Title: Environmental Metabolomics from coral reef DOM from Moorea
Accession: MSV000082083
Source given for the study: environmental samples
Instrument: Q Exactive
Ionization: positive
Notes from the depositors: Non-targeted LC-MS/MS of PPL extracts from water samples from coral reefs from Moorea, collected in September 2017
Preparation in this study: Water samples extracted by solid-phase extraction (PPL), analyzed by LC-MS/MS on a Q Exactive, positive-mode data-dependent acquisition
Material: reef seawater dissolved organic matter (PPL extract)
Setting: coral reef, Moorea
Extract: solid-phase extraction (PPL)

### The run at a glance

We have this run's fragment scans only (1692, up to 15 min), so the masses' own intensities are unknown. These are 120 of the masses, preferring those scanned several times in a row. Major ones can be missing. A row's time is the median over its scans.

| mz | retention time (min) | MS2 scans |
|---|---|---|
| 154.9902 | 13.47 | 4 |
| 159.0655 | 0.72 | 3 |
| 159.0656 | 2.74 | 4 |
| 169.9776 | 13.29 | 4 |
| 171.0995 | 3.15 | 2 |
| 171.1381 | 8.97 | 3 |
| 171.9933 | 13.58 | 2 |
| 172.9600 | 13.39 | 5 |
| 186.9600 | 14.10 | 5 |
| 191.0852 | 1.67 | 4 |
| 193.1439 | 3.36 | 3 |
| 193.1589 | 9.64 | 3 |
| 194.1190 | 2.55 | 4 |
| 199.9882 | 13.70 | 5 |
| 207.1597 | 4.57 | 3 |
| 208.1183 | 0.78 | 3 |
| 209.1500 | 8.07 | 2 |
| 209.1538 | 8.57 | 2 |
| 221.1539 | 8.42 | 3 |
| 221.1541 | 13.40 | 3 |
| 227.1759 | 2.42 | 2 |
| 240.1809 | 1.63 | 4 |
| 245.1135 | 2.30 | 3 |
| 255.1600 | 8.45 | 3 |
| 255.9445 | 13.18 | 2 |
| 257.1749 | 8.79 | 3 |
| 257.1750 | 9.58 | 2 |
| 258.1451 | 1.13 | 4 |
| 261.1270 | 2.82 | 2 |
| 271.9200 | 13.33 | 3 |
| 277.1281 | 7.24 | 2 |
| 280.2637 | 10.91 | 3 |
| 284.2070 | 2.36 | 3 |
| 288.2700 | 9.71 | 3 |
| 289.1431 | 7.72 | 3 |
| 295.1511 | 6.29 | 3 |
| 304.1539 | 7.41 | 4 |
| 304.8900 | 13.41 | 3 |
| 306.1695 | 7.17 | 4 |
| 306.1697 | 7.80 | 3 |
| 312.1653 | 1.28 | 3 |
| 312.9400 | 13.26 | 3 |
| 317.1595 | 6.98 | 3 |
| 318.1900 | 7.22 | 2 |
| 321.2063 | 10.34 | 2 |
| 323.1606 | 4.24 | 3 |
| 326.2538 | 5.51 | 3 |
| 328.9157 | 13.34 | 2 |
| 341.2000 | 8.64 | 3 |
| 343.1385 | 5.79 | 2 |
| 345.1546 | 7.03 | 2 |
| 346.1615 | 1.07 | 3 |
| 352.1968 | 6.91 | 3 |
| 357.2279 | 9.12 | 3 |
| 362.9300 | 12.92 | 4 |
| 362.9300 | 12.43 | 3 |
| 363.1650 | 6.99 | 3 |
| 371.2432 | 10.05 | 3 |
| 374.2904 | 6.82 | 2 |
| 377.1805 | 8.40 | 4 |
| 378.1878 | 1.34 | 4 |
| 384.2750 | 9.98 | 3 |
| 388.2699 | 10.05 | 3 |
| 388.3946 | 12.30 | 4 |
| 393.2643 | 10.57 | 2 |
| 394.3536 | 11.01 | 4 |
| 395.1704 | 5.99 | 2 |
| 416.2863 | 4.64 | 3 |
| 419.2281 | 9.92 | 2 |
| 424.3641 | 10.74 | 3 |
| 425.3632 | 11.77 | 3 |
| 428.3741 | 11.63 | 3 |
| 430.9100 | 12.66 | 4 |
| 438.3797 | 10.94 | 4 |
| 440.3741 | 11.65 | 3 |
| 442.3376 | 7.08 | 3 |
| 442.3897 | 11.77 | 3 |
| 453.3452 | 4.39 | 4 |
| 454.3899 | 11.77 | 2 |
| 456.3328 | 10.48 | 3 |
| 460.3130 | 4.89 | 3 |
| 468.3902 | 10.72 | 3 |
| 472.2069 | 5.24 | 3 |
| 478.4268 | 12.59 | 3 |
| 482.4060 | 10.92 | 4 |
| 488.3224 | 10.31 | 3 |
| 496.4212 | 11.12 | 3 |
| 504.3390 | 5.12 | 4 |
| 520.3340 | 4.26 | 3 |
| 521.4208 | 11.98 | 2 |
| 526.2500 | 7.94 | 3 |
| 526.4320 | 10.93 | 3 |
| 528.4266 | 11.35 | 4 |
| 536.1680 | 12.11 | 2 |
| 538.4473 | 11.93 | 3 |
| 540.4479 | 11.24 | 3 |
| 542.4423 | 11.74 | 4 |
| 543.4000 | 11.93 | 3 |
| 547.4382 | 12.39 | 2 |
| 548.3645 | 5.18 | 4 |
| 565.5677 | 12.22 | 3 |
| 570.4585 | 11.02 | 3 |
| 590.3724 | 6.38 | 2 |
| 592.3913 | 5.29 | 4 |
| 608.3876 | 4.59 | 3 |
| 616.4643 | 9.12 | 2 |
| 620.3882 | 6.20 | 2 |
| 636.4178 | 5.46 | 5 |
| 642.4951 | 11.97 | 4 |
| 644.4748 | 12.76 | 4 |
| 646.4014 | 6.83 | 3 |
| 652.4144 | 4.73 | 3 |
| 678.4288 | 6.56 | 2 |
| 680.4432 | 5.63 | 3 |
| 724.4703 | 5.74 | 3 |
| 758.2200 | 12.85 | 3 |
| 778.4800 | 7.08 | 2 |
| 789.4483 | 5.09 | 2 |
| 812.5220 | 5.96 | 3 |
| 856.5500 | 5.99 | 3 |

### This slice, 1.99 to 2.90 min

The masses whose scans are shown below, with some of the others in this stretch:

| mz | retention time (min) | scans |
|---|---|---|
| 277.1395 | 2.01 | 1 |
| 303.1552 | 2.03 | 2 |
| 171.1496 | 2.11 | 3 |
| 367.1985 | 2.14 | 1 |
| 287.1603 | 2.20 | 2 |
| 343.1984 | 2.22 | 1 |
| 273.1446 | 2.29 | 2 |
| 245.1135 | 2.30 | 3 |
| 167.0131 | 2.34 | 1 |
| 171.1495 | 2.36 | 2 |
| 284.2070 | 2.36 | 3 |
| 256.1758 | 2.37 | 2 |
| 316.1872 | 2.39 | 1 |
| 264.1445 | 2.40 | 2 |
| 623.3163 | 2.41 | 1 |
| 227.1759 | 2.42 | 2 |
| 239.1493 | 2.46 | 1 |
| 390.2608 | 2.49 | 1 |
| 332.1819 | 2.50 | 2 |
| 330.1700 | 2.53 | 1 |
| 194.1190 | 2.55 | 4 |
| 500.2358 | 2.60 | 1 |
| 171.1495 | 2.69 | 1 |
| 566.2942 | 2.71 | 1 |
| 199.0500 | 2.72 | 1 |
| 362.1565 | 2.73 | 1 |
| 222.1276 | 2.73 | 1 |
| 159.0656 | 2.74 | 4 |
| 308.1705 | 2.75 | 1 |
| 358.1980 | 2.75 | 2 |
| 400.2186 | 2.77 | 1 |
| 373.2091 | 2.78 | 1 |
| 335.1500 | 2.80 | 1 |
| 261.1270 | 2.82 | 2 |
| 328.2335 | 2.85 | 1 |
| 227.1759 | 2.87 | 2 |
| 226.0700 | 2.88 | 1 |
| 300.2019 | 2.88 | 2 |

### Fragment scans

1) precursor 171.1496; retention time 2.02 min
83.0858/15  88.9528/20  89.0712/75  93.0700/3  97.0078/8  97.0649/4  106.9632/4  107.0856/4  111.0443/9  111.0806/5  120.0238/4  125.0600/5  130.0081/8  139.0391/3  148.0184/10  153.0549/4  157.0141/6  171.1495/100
Likely formula C9H18N2O ([M+H]+, ion C9H19N2O+). (p = 0.96).
Peak assignments:
- 83.0858 C6H11+
- 89.0712 C3H9N2O+
- 93.0700 C7H9+
- 97.0649 C6H9O+
- 107.0856 C8H11+
- 111.0806 C7H11O+
- 171.1495 C9H19N2O+ (precursor)

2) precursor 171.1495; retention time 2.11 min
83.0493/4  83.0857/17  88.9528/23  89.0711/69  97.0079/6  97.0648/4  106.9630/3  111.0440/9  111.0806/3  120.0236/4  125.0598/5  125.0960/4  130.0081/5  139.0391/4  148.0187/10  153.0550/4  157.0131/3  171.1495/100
Likely formula C9H18N2O ([M+H]+, ion C9H19N2O+). (p = 0.96).
Peak assignments:
- 83.0493 C5H7O+
- 83.0857 C6H11+
- 89.0711 C3H9N2O+
- 97.0648 C6H9O+
- 111.0806 C7H11O+
- 125.0960 C8H13O+
- 171.1495 C9H19N2O+ (precursor)

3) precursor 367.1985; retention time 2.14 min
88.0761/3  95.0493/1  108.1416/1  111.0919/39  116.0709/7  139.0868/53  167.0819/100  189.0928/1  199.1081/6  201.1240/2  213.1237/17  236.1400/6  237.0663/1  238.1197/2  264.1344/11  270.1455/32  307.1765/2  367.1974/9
Likely formula C17H26N4O5 ([M+H]+, ion C17H27N4O5+). (p = 0.95). Class: Carboxylic acids and derivatives.
Peak assignments:
- 111.0919 C6H11N2+
- 116.0709 C5H10NO2+
- 139.0868 C7H11N2O+
- 167.0819 C8H11N2O2+
- 199.1081 C9H15N2O3+
- 213.1237 C10H17N2O3+
- 236.1400 C12H18N3O2+
- 264.1344 C13H18N3O3+
- 270.1455 C12H20N3O4+
- 367.1974 C17H27N4O5+ (precursor)

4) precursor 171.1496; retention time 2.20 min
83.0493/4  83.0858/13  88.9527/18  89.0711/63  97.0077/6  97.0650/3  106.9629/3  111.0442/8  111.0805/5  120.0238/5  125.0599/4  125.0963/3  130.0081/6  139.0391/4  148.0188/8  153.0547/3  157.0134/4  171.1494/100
Likely formula C9H18N2O ([M+H]+, ion C9H19N2O+). (p = 0.96).
Peak assignments:
- 83.0493 C5H7O+
- 83.0858 C6H11+
- 89.0711 C3H9N2O+
- 97.0650 C6H9O+
- 111.0805 C7H11O+
- 125.0963 C8H13O+
- 171.1494 C9H19N2O+ (precursor)

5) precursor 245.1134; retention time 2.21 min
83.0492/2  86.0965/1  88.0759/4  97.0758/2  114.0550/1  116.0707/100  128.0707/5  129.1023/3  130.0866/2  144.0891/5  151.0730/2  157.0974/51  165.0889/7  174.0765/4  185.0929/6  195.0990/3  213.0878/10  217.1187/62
Likely formula C10H16N2O5 ([M+H]+, ion C10H17N2O5+). (p = 0.99). Class: Carboxylic acids and derivatives.
Chance of each structure for C10H16N2O5 [M+H]+:
- COC(=O)CN1CCN(CC(=O)OC)C(=O)C1, p=0.46
- none of these, p=0.54
Peak assignments:
- 116.0707 C5H10NO2+
- 128.0707 C6H10NO2+
- 157.0974 C7H13N2O2+
- 185.0929 C8H13N2O3+
- 213.0878 C9H13N2O4+
- 217.1187 C9H17N2O4+

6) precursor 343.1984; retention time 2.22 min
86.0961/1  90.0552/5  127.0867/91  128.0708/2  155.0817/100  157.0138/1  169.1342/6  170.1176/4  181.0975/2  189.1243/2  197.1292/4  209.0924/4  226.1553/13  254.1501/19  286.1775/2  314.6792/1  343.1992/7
Likely formula C15H26N4O5 ([M+H]+, ion C15H27N4O5+). (p = 0.94). Class: Polypeptides.
Chance of each structure for C15H26N4O5 [M+H]+:
- CC(C)CC(NC(=O)C1CCCN1C(=O)CN)C(=O)NCC(=O)O (in silico), p=0.11
- none of these, p=0.89
Peak assignments:
- 90.0552 C3H8NO2+
- 127.0867 C6H11N2O+
- 155.0817 C7H11N2O2+
- 169.1342 C9H17N2O+
- 170.1176 C9H16NO2+
- 197.1292 C10H17N2O2+
- 209.0924 C10H13N2O3+
- 226.1553 C11H20N3O2+
- 254.1501 C12H20N3O3+
- 343.1992 C15H27N4O5+ (precursor)

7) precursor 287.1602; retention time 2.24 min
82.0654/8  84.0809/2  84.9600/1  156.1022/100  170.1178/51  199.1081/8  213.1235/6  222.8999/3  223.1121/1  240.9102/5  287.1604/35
Formula candidates: C13H23N2O5+, score 0.65. Top candidate: [M+H]+ of C13H22N2O5. Under C13H23N2O5+: assigned ions: 213.1235 C10H17N2O3+, 199.1081 C9H15N2O3+, 170.1178 C9H16NO2+, 156.1022 C8H14NO2+, 82.0654 C5H8N+.

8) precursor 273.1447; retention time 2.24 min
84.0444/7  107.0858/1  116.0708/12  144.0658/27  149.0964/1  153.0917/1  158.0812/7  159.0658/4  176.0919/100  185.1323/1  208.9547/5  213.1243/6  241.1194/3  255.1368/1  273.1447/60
Likely formula C12H20N2O5 ([M+H]+, ion C12H21N2O5+). (p = 0.81). Class: Carboxylic acids and derivatives.
Chance of each structure for C12H20N2O5 [M+H]+:
- COC(=O)CCC(NC(=O)C1CCCN1)C(=O)OC (in silico), p=0.18
- none of these, p=0.82
Peak assignments:
- 84.0444 C4H6NO+
- 116.0708 C5H10NO2+
- 144.0658 C6H10NO3+
- 158.0812 C7H12NO3+
- 159.0658 C7H11O4+
- 176.0919 C7H14NO4+
- 213.1243 C10H17N2O3+
- 273.1447 C12H21N2O5+ (precursor)

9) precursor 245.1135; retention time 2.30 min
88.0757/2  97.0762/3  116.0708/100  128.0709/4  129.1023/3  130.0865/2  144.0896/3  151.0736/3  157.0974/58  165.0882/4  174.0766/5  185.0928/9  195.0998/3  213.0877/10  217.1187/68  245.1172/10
Likely formula C10H16N2O5 ([M+H]+, ion C10H17N2O5+). (p = 0.99). Class: Carboxylic acids and derivatives.
Chance of each structure for C10H16N2O5 [M+H]+:
- COC(=O)CN1CCN(CC(=O)OC)C(=O)C1, p=0.46
- none of these, p=0.54
Peak assignments:
- 116.0708 C5H10NO2+
- 128.0709 C6H10NO2+
- 157.0974 C7H13N2O2+
- 165.0882 C5H13N2O4+
- 174.0766 C7H12NO4+
- 185.0928 C8H13N2O3+
- 213.0877 C9H13N2O4+
- 217.1187 C9H17N2O4+

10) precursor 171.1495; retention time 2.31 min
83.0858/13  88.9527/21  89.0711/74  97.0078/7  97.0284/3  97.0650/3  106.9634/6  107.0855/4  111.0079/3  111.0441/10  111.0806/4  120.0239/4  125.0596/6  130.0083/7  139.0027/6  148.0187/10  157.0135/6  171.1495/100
Likely formula C9H18N2O ([M+H]+, ion C9H19N2O+). (p = 0.95).
Peak assignments:
- 83.0858 C6H11+
- 89.0711 C3H9N2O+
- 97.0650 C6H9O+
- 107.0855 C8H11+
- 111.0806 C7H11O+
- 171.1495 C9H19N2O+ (precursor)

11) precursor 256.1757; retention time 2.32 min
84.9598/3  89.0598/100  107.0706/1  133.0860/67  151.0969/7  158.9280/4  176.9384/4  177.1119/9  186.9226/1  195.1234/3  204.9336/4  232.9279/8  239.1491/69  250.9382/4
pentaethylene glycol, OCCOCCOCCOCCOCCO; C10H22O6, [M+NH4]+. No standard was run. (p = 0.91). Class: Organooxygen compounds.
Chance of each structure for C10H22O6 [M+NH4]+:
- pentaethylene glycol, OCCOCCOCCOCCOCCO, p=0.91
- none of these, p=0.09
Peak assignments:
- 89.0598 C4H9O2+
- 133.0860 C6H13O3+
- 151.0969 C6H15O4+
- 177.1119 C8H17O4+
- 239.1491 C10H23O6+

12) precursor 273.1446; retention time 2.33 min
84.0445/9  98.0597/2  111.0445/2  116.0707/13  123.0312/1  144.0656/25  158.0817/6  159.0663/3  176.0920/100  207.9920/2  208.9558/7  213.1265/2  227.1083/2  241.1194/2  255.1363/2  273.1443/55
Likely formula C12H20N2O5 ([M+H]+, ion C12H21N2O5+). (p = 0.81). Class: Carboxylic acids and derivatives.
Chance of each structure for C12H20N2O5 [M+H]+:
- COC(=O)CCC(NC(=O)C1CCCN1)C(=O)OC (in silico), p=0.18
- none of these, p=0.82
Peak assignments:
- 84.0445 C4H6NO+
- 116.0707 C5H10NO2+
- 144.0656 C6H10NO3+
- 158.0817 C7H12NO3+
- 176.0920 C7H14NO4+
- 273.1443 C12H21N2O5+ (precursor)

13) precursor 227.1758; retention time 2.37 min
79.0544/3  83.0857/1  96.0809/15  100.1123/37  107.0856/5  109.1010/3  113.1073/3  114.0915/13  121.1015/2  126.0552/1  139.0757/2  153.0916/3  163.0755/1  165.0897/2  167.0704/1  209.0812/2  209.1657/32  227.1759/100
The ion is C12H23N2O2+. (p = 0.99).
Peak assignments:
- 79.0544 C6H7+
- 96.0809 C6H10N+
- 100.1123 C6H14N+
- 107.0856 C8H11+
- 109.1010 C8H13+
- 113.1073 C6H13N2+
- 114.0915 C6H12NO+
- 121.1015 C9H13+
- 139.0757 C8H11O2+
- 153.0916 C9H13O2+
- 209.1657 C12H21N2O+
- 227.1759 C12H23N2O2+ (precursor)

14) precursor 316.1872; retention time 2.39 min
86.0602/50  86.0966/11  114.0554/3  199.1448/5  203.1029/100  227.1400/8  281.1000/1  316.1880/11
Likely formula C14H25N3O5 ([M+H]+, ion C14H26N3O5+). (p = 0.99). Class: Carboxylic acids and derivatives.
Peak assignments:
- 86.0602 C4H8NO+
- 86.0966 C5H12N+
- 199.1448 C10H19N2O2+
- 203.1029 C8H15N2O4+
- 227.1400 C11H19N2O3+
- 316.1880 C14H26N3O5+ (precursor)

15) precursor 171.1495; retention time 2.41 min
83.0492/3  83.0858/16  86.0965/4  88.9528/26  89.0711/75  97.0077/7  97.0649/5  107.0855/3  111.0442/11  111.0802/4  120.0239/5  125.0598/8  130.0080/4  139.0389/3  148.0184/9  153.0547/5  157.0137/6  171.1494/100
Likely formula C9H18N2O ([M+H]+, ion C9H19N2O+). (p = 0.96).
Peak assignments:
- 83.0492 C5H7O+
- 83.0858 C6H11+
- 86.0965 C5H12N+
- 89.0711 C3H9N2O+
- 97.0649 C6H9O+
- 107.0855 C8H11+
- 111.0802 C7H11O+
- 171.1494 C9H19N2O+ (precursor)

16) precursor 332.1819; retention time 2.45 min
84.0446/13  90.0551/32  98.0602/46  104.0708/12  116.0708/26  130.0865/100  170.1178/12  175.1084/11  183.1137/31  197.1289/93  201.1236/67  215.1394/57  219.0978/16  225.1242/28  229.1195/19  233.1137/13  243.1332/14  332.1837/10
Likely formula C14H25N3O6 ([M+H]+, ion C14H26N3O6+). (p = 1.00).
Peak assignments:
- 84.0446 C4H6NO+
- 90.0551 C3H8NO2+
- 98.0602 C5H8NO+
- 104.0708 C4H10NO2+
- 116.0708 C5H10NO2+
- 130.0865 C6H12NO2+
- 170.1178 C9H16NO2+
- 175.1084 C7H15N2O3+
- 183.1137 C9H15N2O2+
- 197.1289 C10H17N2O2+
- 201.1236 C9H17N2O3+
- 215.1394 C10H19N2O3+
- 219.0978 C8H15N2O5+
- 225.1242 C11H17N2O3+
- 229.1195 C10H17N2O4+
- 233.1137 C9H17N2O5+
- 243.1332 C11H19N2O4+
- 332.1837 C14H26N3O6+ (precursor)

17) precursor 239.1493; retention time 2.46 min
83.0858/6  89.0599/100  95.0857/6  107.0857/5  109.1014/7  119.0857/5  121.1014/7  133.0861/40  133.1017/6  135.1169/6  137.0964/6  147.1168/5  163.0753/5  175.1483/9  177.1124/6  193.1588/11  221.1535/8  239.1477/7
The ion is C10H23O6+. (p = 1.00). Class: Organooxygen compounds. May be an in-source fragment.
Peak assignments:
- 83.0858 C6H11+
- 89.0599 C4H9O2+
- 95.0857 C7H11+
- 107.0857 C8H11+
- 109.1014 C8H13+
- 119.0857 C9H11+
- 121.1014 C9H13+
- 133.0861 C6H13O3+
- 137.0964 C9H13O+
- 177.1124 C8H17O4+
- 239.1477 C10H23O6+ (precursor)

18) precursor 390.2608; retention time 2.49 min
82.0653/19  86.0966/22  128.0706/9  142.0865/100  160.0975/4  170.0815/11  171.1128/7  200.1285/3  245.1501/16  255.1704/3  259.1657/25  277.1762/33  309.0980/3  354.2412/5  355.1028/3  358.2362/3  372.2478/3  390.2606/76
Likely formula C18H35N3O6 ([M+H]+, ion C18H36N3O6+). (p = 0.75). Class: Carboxylic acids and derivatives.
Peak assignments:
- 82.0653 C5H8N+
- 86.0966 C5H12N+
- 128.0706 C6H10NO2+
- 142.0865 C7H12NO2+
- 170.0815 C8H12NO3+
- 171.1128 C8H15N2O2+
- 245.1501 C11H21N2O4+
- 259.1657 C12H23N2O4+
- 277.1762 C12H25N2O5+
- 354.2412 C18H32N3O4+
- 390.2606 C18H36N3O6+ (precursor)

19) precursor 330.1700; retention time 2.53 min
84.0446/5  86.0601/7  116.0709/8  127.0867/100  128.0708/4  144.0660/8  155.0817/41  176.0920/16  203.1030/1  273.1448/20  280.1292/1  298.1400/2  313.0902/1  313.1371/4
Small ions: 144.0660 C6H10NO3+, 116.0709 C5H10NO2+, 86.0601 C4H8NO+.

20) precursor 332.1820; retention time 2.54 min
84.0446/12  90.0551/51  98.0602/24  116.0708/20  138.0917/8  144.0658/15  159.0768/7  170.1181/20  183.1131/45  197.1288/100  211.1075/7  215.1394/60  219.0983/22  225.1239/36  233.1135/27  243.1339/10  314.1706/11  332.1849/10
Likely formula C14H25N3O6 ([M+H]+, ion C14H26N3O6+). (p = 0.99).
Peak assignments:
- 84.0446 C4H6NO+
- 90.0551 C3H8NO2+
- 98.0602 C5H8NO+
- 116.0708 C5H10NO2+
- 138.0917 C8H12NO+
- 144.0658 C6H10NO3+
- 159.0768 C6H11N2O3+
- 170.1181 C9H16NO2+
- 183.1131 C9H15N2O2+
- 197.1288 C10H17N2O2+
- 211.1075 C10H15N2O3+
- 215.1394 C10H19N2O3+
- 219.0983 C8H15N2O5+
- 225.1239 C11H17N2O3+
- 233.1135 C9H17N2O5+
- 243.1339 C11H19N2O4+
- 314.1706 C14H24N3O5+
- 332.1849 C14H26N3O6+ (precursor)

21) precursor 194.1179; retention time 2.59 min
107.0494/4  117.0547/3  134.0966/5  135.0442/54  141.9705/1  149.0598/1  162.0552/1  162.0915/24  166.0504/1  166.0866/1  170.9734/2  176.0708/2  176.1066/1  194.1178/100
Likely formula C11H15NO2 ([M+H]+, ion C11H16NO2+). (p = 0.78).
Peak assignments:
- 107.0494 C7H7O+
- 134.0966 C9H12N+
- 135.0442 C8H7O2+
- 162.0915 C10H12NO+
- 194.1178 C11H16NO2+ (precursor)

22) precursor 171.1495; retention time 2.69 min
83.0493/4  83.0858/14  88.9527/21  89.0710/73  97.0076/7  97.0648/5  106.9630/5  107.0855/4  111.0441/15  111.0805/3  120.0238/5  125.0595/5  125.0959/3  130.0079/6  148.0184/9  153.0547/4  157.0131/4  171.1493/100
Likely formula C9H18N2O ([M+H]+, ion C9H19N2O+). (p = 0.96).
Peak assignments:
- 83.0493 C5H7O+
- 83.0858 C6H11+
- 89.0710 C3H9N2O+
- 97.0648 C6H9O+
- 107.0855 C8H11+
- 111.0805 C7H11O+
- 125.0959 C8H13O+
- 171.1493 C9H19N2O+ (precursor)

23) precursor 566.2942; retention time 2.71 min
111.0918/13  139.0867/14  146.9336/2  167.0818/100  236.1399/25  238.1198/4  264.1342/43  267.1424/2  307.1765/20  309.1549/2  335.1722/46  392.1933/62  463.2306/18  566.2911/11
Ion formula probably C25H40N7O8+. (p = 0.52).
Peak assignments:
- 111.0918 C6H11N2+
- 139.0867 C7H11N2O+
- 167.0818 C8H11N2O2+
- 236.1399 C12H18N3O2+
- 264.1342 C13H18N3O3+
- 392.1933 C18H26N5O5+
- 463.2306 C21H31N6O6+
- 566.2911 C25H40N7O8+ (precursor)

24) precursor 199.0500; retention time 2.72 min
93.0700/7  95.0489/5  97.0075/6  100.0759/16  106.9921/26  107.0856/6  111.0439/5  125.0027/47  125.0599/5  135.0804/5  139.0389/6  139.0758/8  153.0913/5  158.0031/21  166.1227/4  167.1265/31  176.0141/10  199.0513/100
Small ions: 107.0856 C8H11+, 93.0700 C7H9+.

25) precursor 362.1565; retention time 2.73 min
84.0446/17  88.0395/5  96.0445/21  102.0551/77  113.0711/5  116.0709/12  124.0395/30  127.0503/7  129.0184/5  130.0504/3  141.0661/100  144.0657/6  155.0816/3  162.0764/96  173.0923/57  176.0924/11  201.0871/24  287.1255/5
Likely formula C14H23N3O8 ([M+H]+, ion C14H24N3O8+). (p = 0.99).
Peak assignments:
- 84.0446 C4H6NO+
- 88.0395 C3H6NO2+
- 96.0445 C5H6NO+
- 102.0551 C4H8NO2+
- 113.0711 C5H9N2O+
- 116.0709 C5H10NO2+
- 124.0395 C6H6NO2+
- 127.0503 C5H7N2O2+
- 129.0184 C5H5O4+
- 141.0661 C6H9N2O2+
- 144.0657 C6H10NO3+
- 162.0764 C6H12NO4+
- 173.0923 C7H13N2O3+
- 176.0924 C7H14NO4+
- 201.0871 C8H13N2O4+
- 287.1255 C12H19N2O6+

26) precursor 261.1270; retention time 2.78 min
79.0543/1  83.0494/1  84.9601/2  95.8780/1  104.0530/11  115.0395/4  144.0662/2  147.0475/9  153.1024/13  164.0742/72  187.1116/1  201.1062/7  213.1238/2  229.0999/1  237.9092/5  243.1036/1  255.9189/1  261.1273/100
Likely formula C11H20N2O3S ([M+H]+, ion C11H21N2O3S+). (p = 0.99). Class: Carboxylic acids and derivatives.
Chance of each structure for C11H20N2O3S [M+H]+:
- COC(=O)C(CCSC)NC(=O)C1CCCN1 (in silico), p=0.22
- none of these, p=0.78
Peak assignments:
- 104.0530 C4H10NS+
- 115.0395 C5H7O3+
- 147.0475 C6H11O2S+
- 153.1024 C8H13N2O+
- 164.0742 C6H14NO2S+
- 201.1062 C9H17N2OS+
- 261.1273 C11H21N2O3S+ (precursor)

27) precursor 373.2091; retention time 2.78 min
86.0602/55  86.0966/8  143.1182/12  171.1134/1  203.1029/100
Likely formula C16H28N4O6 ([M+H]+, ion C16H29N4O6+). (p = 0.99). Class: Carboxylic acids and derivatives.
Peak assignments:
- 86.0602 C4H8NO+
- 86.0966 C5H12N+
- 143.1182 C7H15N2O+
- 203.1029 C8H15N2O4+

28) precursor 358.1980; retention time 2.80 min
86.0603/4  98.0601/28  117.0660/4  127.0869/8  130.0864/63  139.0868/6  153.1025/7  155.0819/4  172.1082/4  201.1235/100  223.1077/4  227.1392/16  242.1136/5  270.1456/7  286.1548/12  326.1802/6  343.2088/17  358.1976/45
Ion formula probably C16H28N3O6+. (p = 0.69).
Peak assignments:
- 86.0603 C4H8NO+
- 98.0601 C5H8NO+
- 117.0660 C4H9N2O2+
- 127.0869 C6H11N2O+
- 130.0864 C6H12NO2+
- 139.0868 C7H11N2O+
- 153.1025 C8H13N2O+
- 155.0819 C7H11N2O2+
- 172.1082 C7H14N3O2+
- 201.1235 C9H17N2O3+
- 227.1392 C11H19N2O3+
- 242.1136 C10H16N3O4+
- 270.1456 C12H20N3O4+
- 286.1548 C16H20N3O2+
- 358.1976 C16H28N3O6+ (precursor)

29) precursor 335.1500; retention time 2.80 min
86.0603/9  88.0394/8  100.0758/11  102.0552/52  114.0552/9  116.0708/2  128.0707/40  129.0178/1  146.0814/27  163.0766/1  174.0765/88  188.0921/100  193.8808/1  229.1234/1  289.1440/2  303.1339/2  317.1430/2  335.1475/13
Small ions: 146.0814 C6H12NO3+, 114.0552 C5H8NO2+, 102.0552 C4H8NO2+, 88.0394 C3H6NO2+, 86.0603 C4H8NO+.

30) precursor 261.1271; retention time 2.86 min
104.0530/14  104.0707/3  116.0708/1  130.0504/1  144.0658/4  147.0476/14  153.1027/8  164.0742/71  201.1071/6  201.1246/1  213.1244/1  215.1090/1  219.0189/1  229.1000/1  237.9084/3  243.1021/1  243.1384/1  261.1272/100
Likely formula C11H20N2O3S ([M+H]+, ion C11H21N2O3S+). (p = 0.99). Class: Carboxylic acids and derivatives.
Chance of each structure for C11H20N2O3S [M+H]+:
- COC(=O)C(CCSC)NC(=O)C1CCCN1 (in silico), p=0.22
- none of these, p=0.78
Peak assignments:
- 104.0530 C4H10NS+
- 144.0658 C6H10NO3+
- 147.0476 C6H11O2S+
- 153.1027 C8H13N2O+
- 164.0742 C6H14NO2S+
- 201.1071 C9H17N2OS+
- 261.1272 C11H21N2O3S+ (precursor)

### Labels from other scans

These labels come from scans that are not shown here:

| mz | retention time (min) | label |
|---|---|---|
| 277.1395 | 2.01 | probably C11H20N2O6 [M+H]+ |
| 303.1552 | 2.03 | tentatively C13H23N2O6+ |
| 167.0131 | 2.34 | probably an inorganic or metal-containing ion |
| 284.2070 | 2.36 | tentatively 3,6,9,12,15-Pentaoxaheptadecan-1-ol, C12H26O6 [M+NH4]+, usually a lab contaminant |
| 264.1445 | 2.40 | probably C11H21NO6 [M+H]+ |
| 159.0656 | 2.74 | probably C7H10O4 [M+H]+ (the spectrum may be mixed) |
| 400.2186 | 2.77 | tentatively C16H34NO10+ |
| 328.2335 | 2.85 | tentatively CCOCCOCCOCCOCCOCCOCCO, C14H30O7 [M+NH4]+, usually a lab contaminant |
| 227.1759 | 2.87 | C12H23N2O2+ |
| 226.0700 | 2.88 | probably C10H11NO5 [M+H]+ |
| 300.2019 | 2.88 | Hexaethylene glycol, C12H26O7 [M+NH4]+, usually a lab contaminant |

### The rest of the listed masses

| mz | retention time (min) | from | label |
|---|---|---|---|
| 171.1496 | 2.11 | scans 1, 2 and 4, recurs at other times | probably C9H18N2O [M+H]+ (perhaps background, or a peak's tail) |
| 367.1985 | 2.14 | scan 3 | probably C17H26N4O5 [M+H]+ |
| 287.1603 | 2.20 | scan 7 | unknown |
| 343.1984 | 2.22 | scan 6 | probably C15H26N4O5 [M+H]+ |
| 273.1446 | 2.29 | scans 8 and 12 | probably C12H20N2O5 [M+H]+ |
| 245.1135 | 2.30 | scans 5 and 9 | probably C10H16N2O5 [M+H]+ |
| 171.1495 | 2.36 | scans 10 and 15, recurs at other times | probably C9H18N2O [M+H]+ (perhaps background, or a peak's tail) |
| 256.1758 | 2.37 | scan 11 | pentaethylene glycol, C10H22O6 [M+NH4]+, usually a lab contaminant |
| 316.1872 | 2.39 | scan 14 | probably C14H25N3O5 [M+H]+ |
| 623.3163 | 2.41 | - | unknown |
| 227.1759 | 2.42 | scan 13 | C12H23N2O2+ |
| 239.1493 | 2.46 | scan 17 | C10H23O6+ |
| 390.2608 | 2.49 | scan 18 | probably C18H35N3O6 [M+H]+ |
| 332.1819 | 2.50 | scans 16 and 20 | probably C14H25N3O6 [M+H]+ |
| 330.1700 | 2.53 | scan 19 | unknown |
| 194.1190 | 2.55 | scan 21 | probably C11H15NO2 [M+H]+ |
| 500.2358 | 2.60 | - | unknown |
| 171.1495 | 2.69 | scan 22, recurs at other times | probably C9H18N2O [M+H]+ (perhaps background, or a peak's tail) |
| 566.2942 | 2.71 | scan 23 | tentatively C25H40N7O8+ |
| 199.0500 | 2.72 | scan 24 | unknown |
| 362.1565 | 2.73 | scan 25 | probably C14H23N3O8 [M+H]+ |
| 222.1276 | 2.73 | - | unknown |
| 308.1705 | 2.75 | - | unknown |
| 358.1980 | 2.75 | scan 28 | tentatively C16H28N3O6+ |
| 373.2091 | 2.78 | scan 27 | probably C16H28N4O6 [M+H]+ |
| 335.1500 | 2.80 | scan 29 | unknown |
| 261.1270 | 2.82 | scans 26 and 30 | probably C11H20N2O3S [M+H]+ |